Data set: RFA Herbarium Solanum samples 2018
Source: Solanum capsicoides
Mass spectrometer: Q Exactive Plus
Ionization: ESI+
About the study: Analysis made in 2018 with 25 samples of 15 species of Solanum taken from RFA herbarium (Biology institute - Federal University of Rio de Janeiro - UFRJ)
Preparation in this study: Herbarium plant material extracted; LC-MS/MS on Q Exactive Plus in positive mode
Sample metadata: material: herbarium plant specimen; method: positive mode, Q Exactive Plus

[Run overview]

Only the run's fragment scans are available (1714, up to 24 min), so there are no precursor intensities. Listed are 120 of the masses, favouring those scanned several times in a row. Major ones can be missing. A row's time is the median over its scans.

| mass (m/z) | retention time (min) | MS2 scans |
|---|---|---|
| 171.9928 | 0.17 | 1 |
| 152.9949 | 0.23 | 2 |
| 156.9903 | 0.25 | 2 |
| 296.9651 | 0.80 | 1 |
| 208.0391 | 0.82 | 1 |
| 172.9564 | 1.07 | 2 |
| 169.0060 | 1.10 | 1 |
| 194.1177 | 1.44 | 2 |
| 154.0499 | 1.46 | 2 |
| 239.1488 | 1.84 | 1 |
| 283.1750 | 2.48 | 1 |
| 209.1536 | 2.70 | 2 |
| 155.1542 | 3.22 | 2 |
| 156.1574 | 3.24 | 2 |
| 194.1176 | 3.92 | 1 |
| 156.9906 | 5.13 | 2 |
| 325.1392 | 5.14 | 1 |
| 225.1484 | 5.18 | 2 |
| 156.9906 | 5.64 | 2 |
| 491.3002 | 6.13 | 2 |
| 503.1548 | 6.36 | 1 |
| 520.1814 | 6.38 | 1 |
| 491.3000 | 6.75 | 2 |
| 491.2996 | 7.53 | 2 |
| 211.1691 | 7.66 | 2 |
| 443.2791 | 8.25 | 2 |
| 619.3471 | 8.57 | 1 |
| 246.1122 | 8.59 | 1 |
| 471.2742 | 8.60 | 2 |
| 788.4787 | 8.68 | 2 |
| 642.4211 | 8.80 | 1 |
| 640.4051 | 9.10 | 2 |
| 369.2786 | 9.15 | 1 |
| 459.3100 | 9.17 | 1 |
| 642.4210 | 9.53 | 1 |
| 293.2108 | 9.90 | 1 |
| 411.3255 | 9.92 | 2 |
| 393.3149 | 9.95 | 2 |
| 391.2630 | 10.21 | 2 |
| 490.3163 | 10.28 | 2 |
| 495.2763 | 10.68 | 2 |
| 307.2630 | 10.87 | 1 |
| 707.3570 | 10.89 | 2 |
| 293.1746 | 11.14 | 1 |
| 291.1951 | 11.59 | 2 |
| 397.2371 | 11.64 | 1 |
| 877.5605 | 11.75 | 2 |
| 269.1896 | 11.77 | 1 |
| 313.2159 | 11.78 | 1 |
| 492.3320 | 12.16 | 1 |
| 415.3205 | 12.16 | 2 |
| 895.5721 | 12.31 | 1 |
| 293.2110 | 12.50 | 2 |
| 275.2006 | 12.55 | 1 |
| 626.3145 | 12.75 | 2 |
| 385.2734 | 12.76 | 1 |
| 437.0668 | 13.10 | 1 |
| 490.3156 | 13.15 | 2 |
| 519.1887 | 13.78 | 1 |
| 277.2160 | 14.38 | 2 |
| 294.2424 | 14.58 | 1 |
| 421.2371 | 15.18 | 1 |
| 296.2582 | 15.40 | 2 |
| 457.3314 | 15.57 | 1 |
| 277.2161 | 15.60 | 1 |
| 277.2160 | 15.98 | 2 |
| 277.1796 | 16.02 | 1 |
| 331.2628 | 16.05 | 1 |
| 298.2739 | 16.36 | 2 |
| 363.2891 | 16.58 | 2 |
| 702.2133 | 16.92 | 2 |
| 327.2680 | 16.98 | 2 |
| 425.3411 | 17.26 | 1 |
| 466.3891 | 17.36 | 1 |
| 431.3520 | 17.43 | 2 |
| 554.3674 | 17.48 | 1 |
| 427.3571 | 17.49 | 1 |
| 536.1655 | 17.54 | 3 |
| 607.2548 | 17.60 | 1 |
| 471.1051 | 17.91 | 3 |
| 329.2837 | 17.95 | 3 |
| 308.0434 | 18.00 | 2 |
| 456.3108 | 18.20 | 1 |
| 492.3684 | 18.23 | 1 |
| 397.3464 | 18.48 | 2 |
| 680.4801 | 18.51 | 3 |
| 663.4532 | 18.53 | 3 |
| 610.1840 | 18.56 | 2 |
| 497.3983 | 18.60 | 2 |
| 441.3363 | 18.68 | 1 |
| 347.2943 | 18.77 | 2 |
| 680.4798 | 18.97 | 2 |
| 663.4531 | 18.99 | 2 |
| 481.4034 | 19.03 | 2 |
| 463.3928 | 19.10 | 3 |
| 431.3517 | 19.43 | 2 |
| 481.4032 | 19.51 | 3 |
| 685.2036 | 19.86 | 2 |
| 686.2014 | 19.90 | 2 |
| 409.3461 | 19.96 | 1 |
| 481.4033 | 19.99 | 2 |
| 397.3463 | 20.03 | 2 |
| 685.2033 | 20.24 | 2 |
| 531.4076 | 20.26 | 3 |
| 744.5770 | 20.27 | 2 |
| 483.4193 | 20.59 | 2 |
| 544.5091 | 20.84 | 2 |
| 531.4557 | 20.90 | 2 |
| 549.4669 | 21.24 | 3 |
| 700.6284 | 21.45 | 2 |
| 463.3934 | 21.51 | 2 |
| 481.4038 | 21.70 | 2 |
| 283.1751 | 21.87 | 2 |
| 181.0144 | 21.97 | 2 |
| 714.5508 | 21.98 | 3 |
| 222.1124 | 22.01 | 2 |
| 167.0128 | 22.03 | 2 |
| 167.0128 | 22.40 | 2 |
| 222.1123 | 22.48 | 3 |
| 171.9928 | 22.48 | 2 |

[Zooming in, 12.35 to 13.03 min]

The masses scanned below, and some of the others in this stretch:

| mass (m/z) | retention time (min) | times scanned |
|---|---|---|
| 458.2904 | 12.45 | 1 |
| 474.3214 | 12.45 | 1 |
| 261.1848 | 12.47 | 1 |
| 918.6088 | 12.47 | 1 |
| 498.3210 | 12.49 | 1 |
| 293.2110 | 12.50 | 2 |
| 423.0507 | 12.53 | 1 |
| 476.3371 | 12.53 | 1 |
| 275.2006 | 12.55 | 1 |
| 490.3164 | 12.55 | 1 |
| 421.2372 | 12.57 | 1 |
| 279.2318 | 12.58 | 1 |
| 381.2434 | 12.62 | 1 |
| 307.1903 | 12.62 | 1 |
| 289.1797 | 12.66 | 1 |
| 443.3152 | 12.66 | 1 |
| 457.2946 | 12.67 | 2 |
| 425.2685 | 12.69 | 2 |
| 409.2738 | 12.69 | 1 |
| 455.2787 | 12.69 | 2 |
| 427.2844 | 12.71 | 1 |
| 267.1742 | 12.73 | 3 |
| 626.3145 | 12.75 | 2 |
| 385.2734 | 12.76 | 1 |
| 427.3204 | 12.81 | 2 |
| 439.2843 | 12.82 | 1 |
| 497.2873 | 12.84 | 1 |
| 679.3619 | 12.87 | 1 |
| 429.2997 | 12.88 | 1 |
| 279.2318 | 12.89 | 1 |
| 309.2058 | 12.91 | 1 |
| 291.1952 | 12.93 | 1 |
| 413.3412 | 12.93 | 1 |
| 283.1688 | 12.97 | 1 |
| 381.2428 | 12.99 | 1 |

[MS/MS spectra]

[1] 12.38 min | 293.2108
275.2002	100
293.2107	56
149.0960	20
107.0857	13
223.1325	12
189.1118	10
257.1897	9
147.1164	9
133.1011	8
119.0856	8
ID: Ion C18H29O3+, likely [M+H]+ of C18H28O3; structure open.
Peak assignments: 107.0857: C8H11+; 119.0856: C9H11+; 133.1011: C10H13+; 147.1164: C11H15+; 149.0960: C10H13O+; 223.1325: C13H19O3+ loss of C5H10; 257.1897: C18H25O+ loss of 2 H2O; 275.2002: C18H27O2+ loss of H2O; 293.2107: C18H29O3+ (precursor)

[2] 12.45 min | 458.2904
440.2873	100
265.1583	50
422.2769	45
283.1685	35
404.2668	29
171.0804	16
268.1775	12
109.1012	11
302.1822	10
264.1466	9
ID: Small ions: 109.1012 C8H13+.

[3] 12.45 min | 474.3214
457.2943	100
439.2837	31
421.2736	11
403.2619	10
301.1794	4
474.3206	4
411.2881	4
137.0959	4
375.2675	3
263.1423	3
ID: Composition C28H44NO5+; not identified further. Likely class: Steroids and steroid derivatives.
Peak assignments: 403.2619: C28H35O2+; 421.2736: C28H37O3+ loss of 2 H2O + NH3; 439.2837: C28H39O4+ loss of H2O + NH3; 457.2943: C28H41O5+ loss of NH3; 474.3206: C28H44NO5+ (precursor)

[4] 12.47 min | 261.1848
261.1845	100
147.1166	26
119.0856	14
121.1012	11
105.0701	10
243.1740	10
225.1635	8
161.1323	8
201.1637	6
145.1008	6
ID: Composition C17H25O2+; not identified further.
Peak assignments: 105.0701: C8H9+; 119.0856: C9H11+; 145.1008: C11H13+; 147.1166: C11H15+; 161.1323: C12H17+; 201.1637: C15H21+ loss of C2H4O2; 225.1635: C17H21+ loss of 2 H2O; 243.1740: C17H23O+ loss of H2O; 261.1845: C17H25O2+ (precursor)

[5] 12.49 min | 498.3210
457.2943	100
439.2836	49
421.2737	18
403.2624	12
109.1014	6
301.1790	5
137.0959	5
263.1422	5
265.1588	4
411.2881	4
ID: Tentative composition C30H44NO5+.
Peak assignments: 109.1014: C8H13+; 137.0959: C9H13O+; 263.1422: C19H19O+; 265.1588: C19H21O+; 301.1790: C19H25O3+; 403.2624: C28H35O2+; 421.2737: C28H37O3+ loss of C2H7NO2; 439.2836: C28H39O4+ loss of C2H5NO; 457.2943: C28H41O5+ loss of C2H3N

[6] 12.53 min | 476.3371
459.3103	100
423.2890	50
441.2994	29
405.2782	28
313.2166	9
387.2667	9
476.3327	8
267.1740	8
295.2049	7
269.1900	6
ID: Composition C28H46NO5+; not identified further. Likely class: Steroids and steroid derivatives.
Peak assignments: 269.1900: C19H25O+; 313.2166: C21H29O2+; 405.2782: C28H37O2+; 423.2890: C28H39O3+ loss of 2 H2O + NH3; 441.2994: C28H41O4+ loss of H2O + NH3; 459.3103: C28H43O5+ loss of NH3; 476.3327: C28H46NO5+ (precursor)

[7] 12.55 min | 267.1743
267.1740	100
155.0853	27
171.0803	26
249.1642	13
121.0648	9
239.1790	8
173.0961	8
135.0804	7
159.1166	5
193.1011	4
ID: Composition C19H23O+; not identified further. Likely class: Steroids and steroid derivatives.
Peak assignments: 121.0648: C8H9O+; 135.0804: C9H11O+; 155.0853: C12H11+; 159.1166: C12H15+; 171.0803: C12H11O+ loss of C7H12; 173.0961: C12H13O+ loss of C7H10; 193.1011: C15H13+ loss of C4H10O; 239.1790: C18H23+ loss of CO; 249.1642: C19H21+ loss of H2O; 267.1740: C19H23O+ (precursor)

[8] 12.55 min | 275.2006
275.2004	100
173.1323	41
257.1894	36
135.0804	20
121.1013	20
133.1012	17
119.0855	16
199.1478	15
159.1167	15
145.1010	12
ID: Appears at about the same time as scan 1, and the two masses fit one molecule, C18H28O3, as [M+H]+ there and [M+H-H2O]+ here. So this ion is probably C18H27O2+.
Peak assignments: 119.0855: C9H11+; 133.1012: C10H13+; 135.0804: C9H11O+; 145.1010: C11H13+; 159.1167: C12H15+; 173.1323: C13H17+; 199.1478: C15H19+ loss of C3H8O2; 257.1894: C18H25O+ loss of H2O; 275.2004: C18H27O2+ (precursor)

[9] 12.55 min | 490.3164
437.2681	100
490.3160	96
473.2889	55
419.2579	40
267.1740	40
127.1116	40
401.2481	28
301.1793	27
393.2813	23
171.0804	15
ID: Ion C28H44NO6+, likely [M+NH4]+ of C28H40O6; structure open. Likely class: Steroids and steroid derivatives.
Peak assignments: 127.1116: C8H15O+; 171.0804: C12H11O+; 267.1740: C19H23O+; 301.1793: C19H25O3+; 401.2481: C28H33O2+; 419.2579: C28H35O3+; 437.2681: C28H37O4+ loss of 2 H2O + NH3; 473.2889: C28H41O6+ loss of NH3; 490.3160: C28H44NO6+ (precursor)

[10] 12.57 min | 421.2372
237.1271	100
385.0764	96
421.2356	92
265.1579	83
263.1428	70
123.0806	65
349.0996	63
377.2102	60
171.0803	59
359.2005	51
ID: Tentative composition C27H33O4+.
Peak assignments: 123.0806: C8H11O+; 171.0803: C12H11O+; 237.1271: C17H17O+; 263.1428: C19H19O+; 265.1579: C19H21O+; 359.2005: C25H27O2+ loss of C2H6O2; 377.2102: C25H29O3+ loss of C2H4O; 421.2356: C27H33O4+ (precursor)

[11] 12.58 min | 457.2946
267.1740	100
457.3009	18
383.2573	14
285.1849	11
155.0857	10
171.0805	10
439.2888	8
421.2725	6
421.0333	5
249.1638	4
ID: Composition C28H41O5+; not identified further.
Peak assignments: 155.0857: C12H11+; 171.0805: C12H11O+; 249.1638: C19H21+; 267.1740: C19H23O+; 285.1849: C19H25O2+; 383.2573: C25H35O3+ loss of C3H6O2; 421.2725: C28H37O3+ loss of 2 H2O

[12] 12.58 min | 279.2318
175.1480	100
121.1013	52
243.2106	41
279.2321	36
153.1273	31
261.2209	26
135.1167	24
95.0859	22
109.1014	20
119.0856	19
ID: Composition C18H31O2+; not identified further.
Peak assignments: 95.0859: C7H11+; 109.1014: C8H13+; 119.0856: C9H11+; 135.1167: C10H15+; 153.1273: C10H17O+; 175.1480: C13H19+; 243.2106: C18H27+ loss of 2 H2O; 261.2209: C18H29O+ loss of H2O; 279.2321: C18H31O2+ (precursor)

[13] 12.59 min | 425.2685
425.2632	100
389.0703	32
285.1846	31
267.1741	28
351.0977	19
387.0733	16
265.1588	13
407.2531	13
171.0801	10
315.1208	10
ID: Unassigned.

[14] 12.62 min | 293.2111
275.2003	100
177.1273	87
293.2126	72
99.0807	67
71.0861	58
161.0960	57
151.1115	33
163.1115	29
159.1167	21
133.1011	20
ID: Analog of FA 18:2;O; mass difference -4.0313, -H4. Formula C18H28O3, [M+H]+. The formula is firmer than the structure.
Peak assignments: 71.0861: C5H11+; 99.0807: C6H11O+; 133.1011: C10H13+; 159.1167: C12H15+; 161.0960: C11H13O+; 163.1115: C11H15O+; 177.1273: C12H17O+; 275.2003: C18H27O2+ loss of H2O; 293.2126: C18H29O3+ (precursor)

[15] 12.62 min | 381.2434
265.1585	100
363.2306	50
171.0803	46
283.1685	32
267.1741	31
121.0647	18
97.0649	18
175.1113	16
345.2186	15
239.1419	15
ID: Tentative composition C25H33O3+.
Peak assignments: 97.0649: C6H9O+; 121.0647: C8H9O+; 171.0803: C12H11O+; 175.1113: C12H15O+; 265.1585: C19H21O+; 267.1741: C19H23O+; 283.1685: C19H23O2+ loss of C6H10O

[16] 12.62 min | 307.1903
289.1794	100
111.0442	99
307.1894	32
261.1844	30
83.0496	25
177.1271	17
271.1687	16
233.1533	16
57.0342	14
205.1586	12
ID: Composition C18H27O4+; not identified further.
Peak assignments: 57.0342: C3H5O+; 83.0496: C5H7O+; 111.0442: C6H7O2+; 177.1271: C12H17O+; 205.1586: C14H21O+; 233.1533: C15H21O2+ loss of C3H6O2; 261.1844: C17H25O2+ loss of CH2O2; 271.1687: C18H23O2+ loss of 2 H2O; 289.1794: C18H25O3+ loss of H2O; 307.1894: C18H27O4+ (precursor)

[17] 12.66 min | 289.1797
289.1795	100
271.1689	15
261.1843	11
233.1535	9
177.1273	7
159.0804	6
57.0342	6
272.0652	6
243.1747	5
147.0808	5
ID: Composition C18H25O3+; not identified further.
Peak assignments: 57.0342: C3H5O+; 147.0808: C10H11O+; 159.0804: C11H11O+; 177.1273: C12H17O+; 233.1535: C15H21O2+ loss of C3H4O; 243.1747: C17H23O+ loss of CH2O2; 261.1843: C17H25O2+ loss of CO; 271.1689: C18H23O2+ loss of H2O; 289.1795: C18H25O3+ (precursor)

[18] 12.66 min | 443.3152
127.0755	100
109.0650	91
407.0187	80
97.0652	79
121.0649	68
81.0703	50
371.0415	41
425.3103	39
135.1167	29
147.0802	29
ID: Composition C28H43O4+; not identified further. Likely class: Steroids and steroid derivatives.
Peak assignments: 81.0703: C6H9+; 97.0652: C6H9O+; 109.0650: C7H9O+; 121.0649: C8H9O+; 127.0755: C7H11O2+; 135.1167: C10H15+; 147.0802: C10H11O+

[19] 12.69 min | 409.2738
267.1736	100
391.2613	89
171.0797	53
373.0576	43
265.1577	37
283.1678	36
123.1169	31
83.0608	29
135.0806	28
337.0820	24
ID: Composition C27H37O3+; not identified further.
Peak assignments: 123.1169: C9H15+; 135.0806: C9H11O+; 171.0797: C12H11O+; 265.1577: C19H21O+; 267.1736: C19H23O+

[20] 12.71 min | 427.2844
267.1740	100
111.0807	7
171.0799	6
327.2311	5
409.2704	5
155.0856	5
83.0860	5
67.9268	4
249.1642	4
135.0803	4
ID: Composition C27H39O4+; not identified further. Likely class: Steroids and steroid derivatives.
Peak assignments: 83.0860: C6H11+; 111.0807: C7H11O+; 155.0856: C12H11+; 171.0799: C12H11O+; 267.1740: C19H23O+; 327.2311: C22H31O2+

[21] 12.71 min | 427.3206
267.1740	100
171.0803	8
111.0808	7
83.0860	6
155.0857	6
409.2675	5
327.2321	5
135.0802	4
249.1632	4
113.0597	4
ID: Composition C28H43O3+; not identified further. Likely class: Steroids and steroid derivatives.
Peak assignments: 83.0860: C6H11+; 111.0808: C7H11O+; 135.0802: C9H11O+; 155.0857: C12H11+; 171.0803: C12H11O+; 267.1740: C19H23O+; 327.2321: C22H31O2+

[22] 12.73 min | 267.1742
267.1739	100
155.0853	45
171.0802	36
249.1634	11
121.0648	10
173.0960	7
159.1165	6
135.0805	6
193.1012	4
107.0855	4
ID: Composition C19H23O+; not identified further. Likely class: Steroids and steroid derivatives.
Peak assignments: 107.0855: C8H11+; 121.0648: C8H9O+; 135.0805: C9H11O+; 155.0853: C12H11+; 159.1165: C12H15+; 171.0802: C12H11O+ loss of C7H12; 173.0960: C12H13O+ loss of C7H10; 193.1012: C15H13+ loss of C4H10O; 249.1634: C19H21+ loss of H2O; 267.1739: C19H23O+ (precursor)

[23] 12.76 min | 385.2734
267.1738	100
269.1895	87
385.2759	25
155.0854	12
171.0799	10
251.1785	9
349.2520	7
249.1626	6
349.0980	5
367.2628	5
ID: Composition C25H37O3+; not identified further.
Peak assignments: 155.0854: C12H11+; 171.0799: C12H11O+; 251.1785: C19H23+; 267.1738: C19H23O+; 269.1895: C19H25O+; 349.2520: C25H33O+ loss of 2 H2O; 367.2628: C25H35O2+ loss of H2O; 385.2759: C25H37O3+ (precursor)

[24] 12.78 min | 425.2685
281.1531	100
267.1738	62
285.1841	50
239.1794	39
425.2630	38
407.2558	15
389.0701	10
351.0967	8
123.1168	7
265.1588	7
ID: Composition C27H37O4+; not identified further.
Peak assignments: 123.1168: C9H15+; 239.1794: C18H23+; 265.1588: C19H21O+; 267.1738: C19H23O+; 281.1531: C19H21O2+; 285.1841: C19H25O2+

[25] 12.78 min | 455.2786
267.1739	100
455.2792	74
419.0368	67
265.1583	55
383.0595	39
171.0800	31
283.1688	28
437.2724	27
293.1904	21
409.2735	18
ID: Composition C28H39O5+; not identified further.
Peak assignments: 171.0800: C12H11O+; 265.1583: C19H21O+; 267.1739: C19H23O+; 283.1688: C19H23O2+; 293.1904: C21H25O+; 409.2735: C27H37O3+ loss of CH2O2; 455.2792: C28H39O5+ (precursor)

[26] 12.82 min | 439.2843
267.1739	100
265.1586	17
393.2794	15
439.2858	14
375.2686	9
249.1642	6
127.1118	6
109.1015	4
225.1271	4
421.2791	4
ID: Composition C28H39O4+; not identified further. Likely class: Steroids and steroid derivatives.
Peak assignments: 109.1015: C8H13+; 127.1118: C8H15O+; 225.1271: C16H17O+; 249.1642: C19H21+; 265.1586: C19H21O+; 267.1739: C19H23O+; 375.2686: C27H35O+ loss of CH2O2 + H2O; 393.2794: C27H37O2+ loss of CH2O2; 439.2858: C28H39O4+ (precursor)

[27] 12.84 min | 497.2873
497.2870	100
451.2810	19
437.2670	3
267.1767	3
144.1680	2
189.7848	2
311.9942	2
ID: Composition C28H42NaO6+; not identified further.
Peak assignments: 437.2670: C26H38NaO4+ loss of C2H4O2; 451.2810: C27H40NaO4+ loss of CH2O2; 497.2870: C28H42NaO6+ (precursor)

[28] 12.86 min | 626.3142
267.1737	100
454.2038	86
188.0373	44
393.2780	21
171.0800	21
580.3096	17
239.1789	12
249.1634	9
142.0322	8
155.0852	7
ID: Precursor loses CH2O2 to 580.3096. Small ions: 171.0800 C12H11O+, 155.0852 C12H11+.

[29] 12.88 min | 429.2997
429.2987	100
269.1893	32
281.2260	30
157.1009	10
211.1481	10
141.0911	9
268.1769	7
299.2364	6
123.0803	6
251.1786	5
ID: Ion C27H41O4+, likely [M+H]+ of C27H40O4; structure open.
Possible structures for C27H40O4 [M+H]+ (probability): Neoruscogenin, C=C1CCC2(OC1)OC1CC3C4CC=C5CC(O)CC(O)C5(C)C4CCC3(C)C1C2C 28%; CC1C=CC2(OC1)OC1CC3C4CCC5CC(O)CCC5(C)C4CC(=O)C3(C)C1C2C 9%; CC1COC2(OC3CC4C5CC(O)C6CC=CCC6(C)C5CCC4(C)C3C2C)C(=O)C1 9%; none of these 54%
Peak assignments: 123.0803: C8H11O+; 141.0911: C8H13O2+; 157.1009: C12H13+; 211.1481: C16H19+; 251.1786: C19H23+; 269.1893: C19H25O+; 281.2260: C21H29+; 299.2364: C21H31O+; 429.2987: C27H41O4+ (precursor)

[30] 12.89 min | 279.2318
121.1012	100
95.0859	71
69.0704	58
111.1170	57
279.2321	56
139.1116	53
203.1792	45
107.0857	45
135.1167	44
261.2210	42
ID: Composition C18H31O2+; not identified further. Likely class: Fatty Acyls.
Peak assignments: 69.0704: C5H9+; 95.0859: C7H11+; 107.0857: C8H11+; 111.1170: C8H15+; 135.1167: C10H15+; 139.1116: C9H15O+; 203.1792: C15H23+ loss of C3H8O2; 261.2210: C18H29O+ loss of H2O; 279.2321: C18H31O2+ (precursor)

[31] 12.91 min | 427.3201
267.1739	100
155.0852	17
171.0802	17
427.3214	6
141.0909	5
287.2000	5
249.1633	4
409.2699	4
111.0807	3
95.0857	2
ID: Composition C28H43O3+; not identified further. Likely class: Steroids and steroid derivatives.
Peak assignments: 141.0909: C8H13O2+; 155.0852: C12H11+; 171.0802: C12H11O+; 267.1739: C19H23O+; 287.2000: C19H27O2+; 427.3214: C28H43O3+ (precursor)

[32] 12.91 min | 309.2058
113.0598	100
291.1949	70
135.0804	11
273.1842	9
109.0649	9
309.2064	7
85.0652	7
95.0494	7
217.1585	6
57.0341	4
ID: Composition C18H29O4+; not identified further.
Peak assignments: 85.0652: C5H9O+; 95.0494: C6H7O+; 109.0649: C7H9O+; 113.0598: C6H9O2+; 135.0804: C9H11O+; 217.1585: C15H21O+ loss of C3H8O3; 273.1842: C18H25O2+ loss of 2 H2O; 291.1949: C18H27O3+ loss of H2O; 309.2064: C18H29O4+ (precursor)

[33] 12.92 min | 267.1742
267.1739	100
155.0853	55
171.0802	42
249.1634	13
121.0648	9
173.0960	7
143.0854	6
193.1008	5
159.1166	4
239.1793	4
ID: Composition C19H23O+; not identified further. Likely class: Steroids and steroid derivatives.
Peak assignments: 121.0648: C8H9O+; 143.0854: C11H11+; 155.0853: C12H11+; 159.1166: C12H15+; 171.0802: C12H11O+ loss of C7H12; 173.0960: C12H13O+ loss of C7H10; 193.1008: C15H13+ loss of C4H10O; 239.1793: C18H23+ loss of CO; 249.1634: C19H21+ loss of H2O; 267.1739: C19H23O+ (precursor)

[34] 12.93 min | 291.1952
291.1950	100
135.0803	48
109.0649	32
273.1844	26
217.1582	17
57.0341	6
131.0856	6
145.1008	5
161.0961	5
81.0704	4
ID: Composition C18H27O3+; not identified further.
Peak assignments: 57.0341: C3H5O+; 81.0704: C6H9+; 109.0649: C7H9O+; 131.0856: C10H11+; 135.0803: C9H11O+; 145.1008: C11H13+; 161.0961: C11H13O+; 217.1582: C15H21O+ loss of C3H6O2; 273.1844: C18H25O2+ loss of H2O; 291.1950: C18H27O3+ (precursor)

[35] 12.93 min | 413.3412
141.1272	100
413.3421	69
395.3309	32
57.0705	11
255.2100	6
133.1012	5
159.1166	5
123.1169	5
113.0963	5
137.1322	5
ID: Composition C28H45O2+; not identified further. Likely class: Steroids and steroid derivatives.
Peak assignments: 57.0705: C4H9+; 113.0963: C7H13O+; 123.1169: C9H15+; 133.1012: C10H13+; 137.1322: C10H17+; 141.1272: C9H17O+; 159.1166: C12H15+; 255.2100: C19H27+; 395.3309: C28H43O+ loss of H2O; 413.3421: C28H45O2+ (precursor)

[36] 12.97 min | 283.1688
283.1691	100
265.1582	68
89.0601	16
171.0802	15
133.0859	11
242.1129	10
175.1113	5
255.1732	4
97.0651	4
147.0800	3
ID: [M+H]+ of C19H22O2; a weak lead is Androsta-1, 4, 6-triene-3, 17-dione, CC12C=CC(=O)C=C1C=CC1C2CCC2(C)C(=O)CCC12 or something close to it.
Possible structures for C19H22O2 [M+H]+ (probability): Androsta-1, 4, 6-triene-3, 17-dione, CC12C=CC(=O)C=C1C=CC1C2CCC2(C)C(=O)CCC12 9%; 3-Hydroxy-1-methylestra-1,3,5(10),6-tetraen-17-one, Cc1cc(O)cc2c1C1CCC3(C)C(=O)CCC3C1C=C2 4%; none of these 87%
Peak assignments: 97.0651: C6H9O+; 147.0800: C10H11O+; 171.0802: C12H11O+; 175.1113: C12H15O+; 265.1582: C19H21O+ loss of H2O; 283.1691: C19H23O2+ (precursor)

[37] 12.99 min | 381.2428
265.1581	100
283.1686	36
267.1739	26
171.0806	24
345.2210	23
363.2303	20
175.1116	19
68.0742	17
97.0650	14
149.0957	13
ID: Tentative composition C25H33O3+.
Peak assignments: 97.0650: C6H9O+; 149.0957: C10H13O+; 171.0806: C12H11O+; 175.1116: C12H15O+; 265.1581: C19H21O+; 267.1739: C19H23O+; 283.1686: C19H23O2+ loss of C6H10O; 345.2210: C25H29O+ loss of 2 H2O

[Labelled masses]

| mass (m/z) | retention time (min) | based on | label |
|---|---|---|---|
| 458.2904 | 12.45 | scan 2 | unknown |
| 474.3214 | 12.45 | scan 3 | C28H44NO5+ |
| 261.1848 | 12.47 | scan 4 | C17H25O2+ |
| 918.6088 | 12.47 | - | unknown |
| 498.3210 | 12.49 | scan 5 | tentatively C30H44NO5+ |
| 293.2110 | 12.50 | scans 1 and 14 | probably C18H28O3 [M+H]+ |
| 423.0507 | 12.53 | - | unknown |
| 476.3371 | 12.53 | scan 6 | C28H46NO5+ |
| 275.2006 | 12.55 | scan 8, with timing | probably [M+H-H2O]+ of the molecule that gives 293.2110 (C18H28O3) |
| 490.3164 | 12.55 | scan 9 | probably C28H40O6 [M+NH4]+ |
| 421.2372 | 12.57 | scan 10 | tentatively C27H33O4+ |
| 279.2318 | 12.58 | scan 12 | C18H31O2+ |
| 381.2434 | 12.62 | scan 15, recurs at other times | tentatively C25H33O3+ (perhaps background, or a peak's tail) |
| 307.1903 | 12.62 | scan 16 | C18H27O4+ |
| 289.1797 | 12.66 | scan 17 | C18H25O3+ |
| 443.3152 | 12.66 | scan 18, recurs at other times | C28H43O4+ (perhaps background, or a peak's tail) |
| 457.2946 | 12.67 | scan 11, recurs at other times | C28H41O5+ (perhaps background, or a peak's tail) |
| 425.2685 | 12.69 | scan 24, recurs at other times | C27H37O4+ (perhaps background, or a peak's tail) |
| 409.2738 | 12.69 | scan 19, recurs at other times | C27H37O3+ (perhaps background, or a peak's tail) |
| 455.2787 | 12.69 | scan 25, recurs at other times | C28H39O5+ (perhaps background, or a peak's tail) |
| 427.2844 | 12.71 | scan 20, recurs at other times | C27H39O4+ (perhaps background, or a peak's tail) |
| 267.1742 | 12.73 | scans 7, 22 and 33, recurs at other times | C19H23O+ (perhaps background, or a peak's tail) |
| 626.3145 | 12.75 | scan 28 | unknown |
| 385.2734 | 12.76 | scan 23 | C25H37O3+ |
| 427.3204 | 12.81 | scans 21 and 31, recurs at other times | C28H43O3+ (perhaps background, or a peak's tail) |
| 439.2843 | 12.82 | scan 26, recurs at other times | C28H39O4+ (perhaps background, or a peak's tail) |
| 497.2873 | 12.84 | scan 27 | C28H42NaO6+ |
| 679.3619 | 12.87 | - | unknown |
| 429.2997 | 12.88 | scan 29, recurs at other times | probably C27H40O4 [M+H]+ (perhaps background, or a peak's tail) |
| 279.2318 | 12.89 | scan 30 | C18H31O2+ |
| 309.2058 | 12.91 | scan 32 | C18H29O4+ |
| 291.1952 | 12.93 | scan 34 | C18H27O3+ |
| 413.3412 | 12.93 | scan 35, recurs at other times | C28H45O2+ (perhaps background, or a peak's tail) |
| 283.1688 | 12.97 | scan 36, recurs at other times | tentatively Androsta-1, 4, 6-triene-3, 17-dione or an isomer, C19H22O2 [M+H]+ (perhaps background, or a peak's tail) |
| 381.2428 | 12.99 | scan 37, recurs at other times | tentatively C25H33O3+ (perhaps background, or a peak's tail) |

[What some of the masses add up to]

- At 12.50 min, 2 masses probably come from one molecule, C18H28O3: 293.2110 [M+H]+ and 275.2006 [M+H-H2O]+.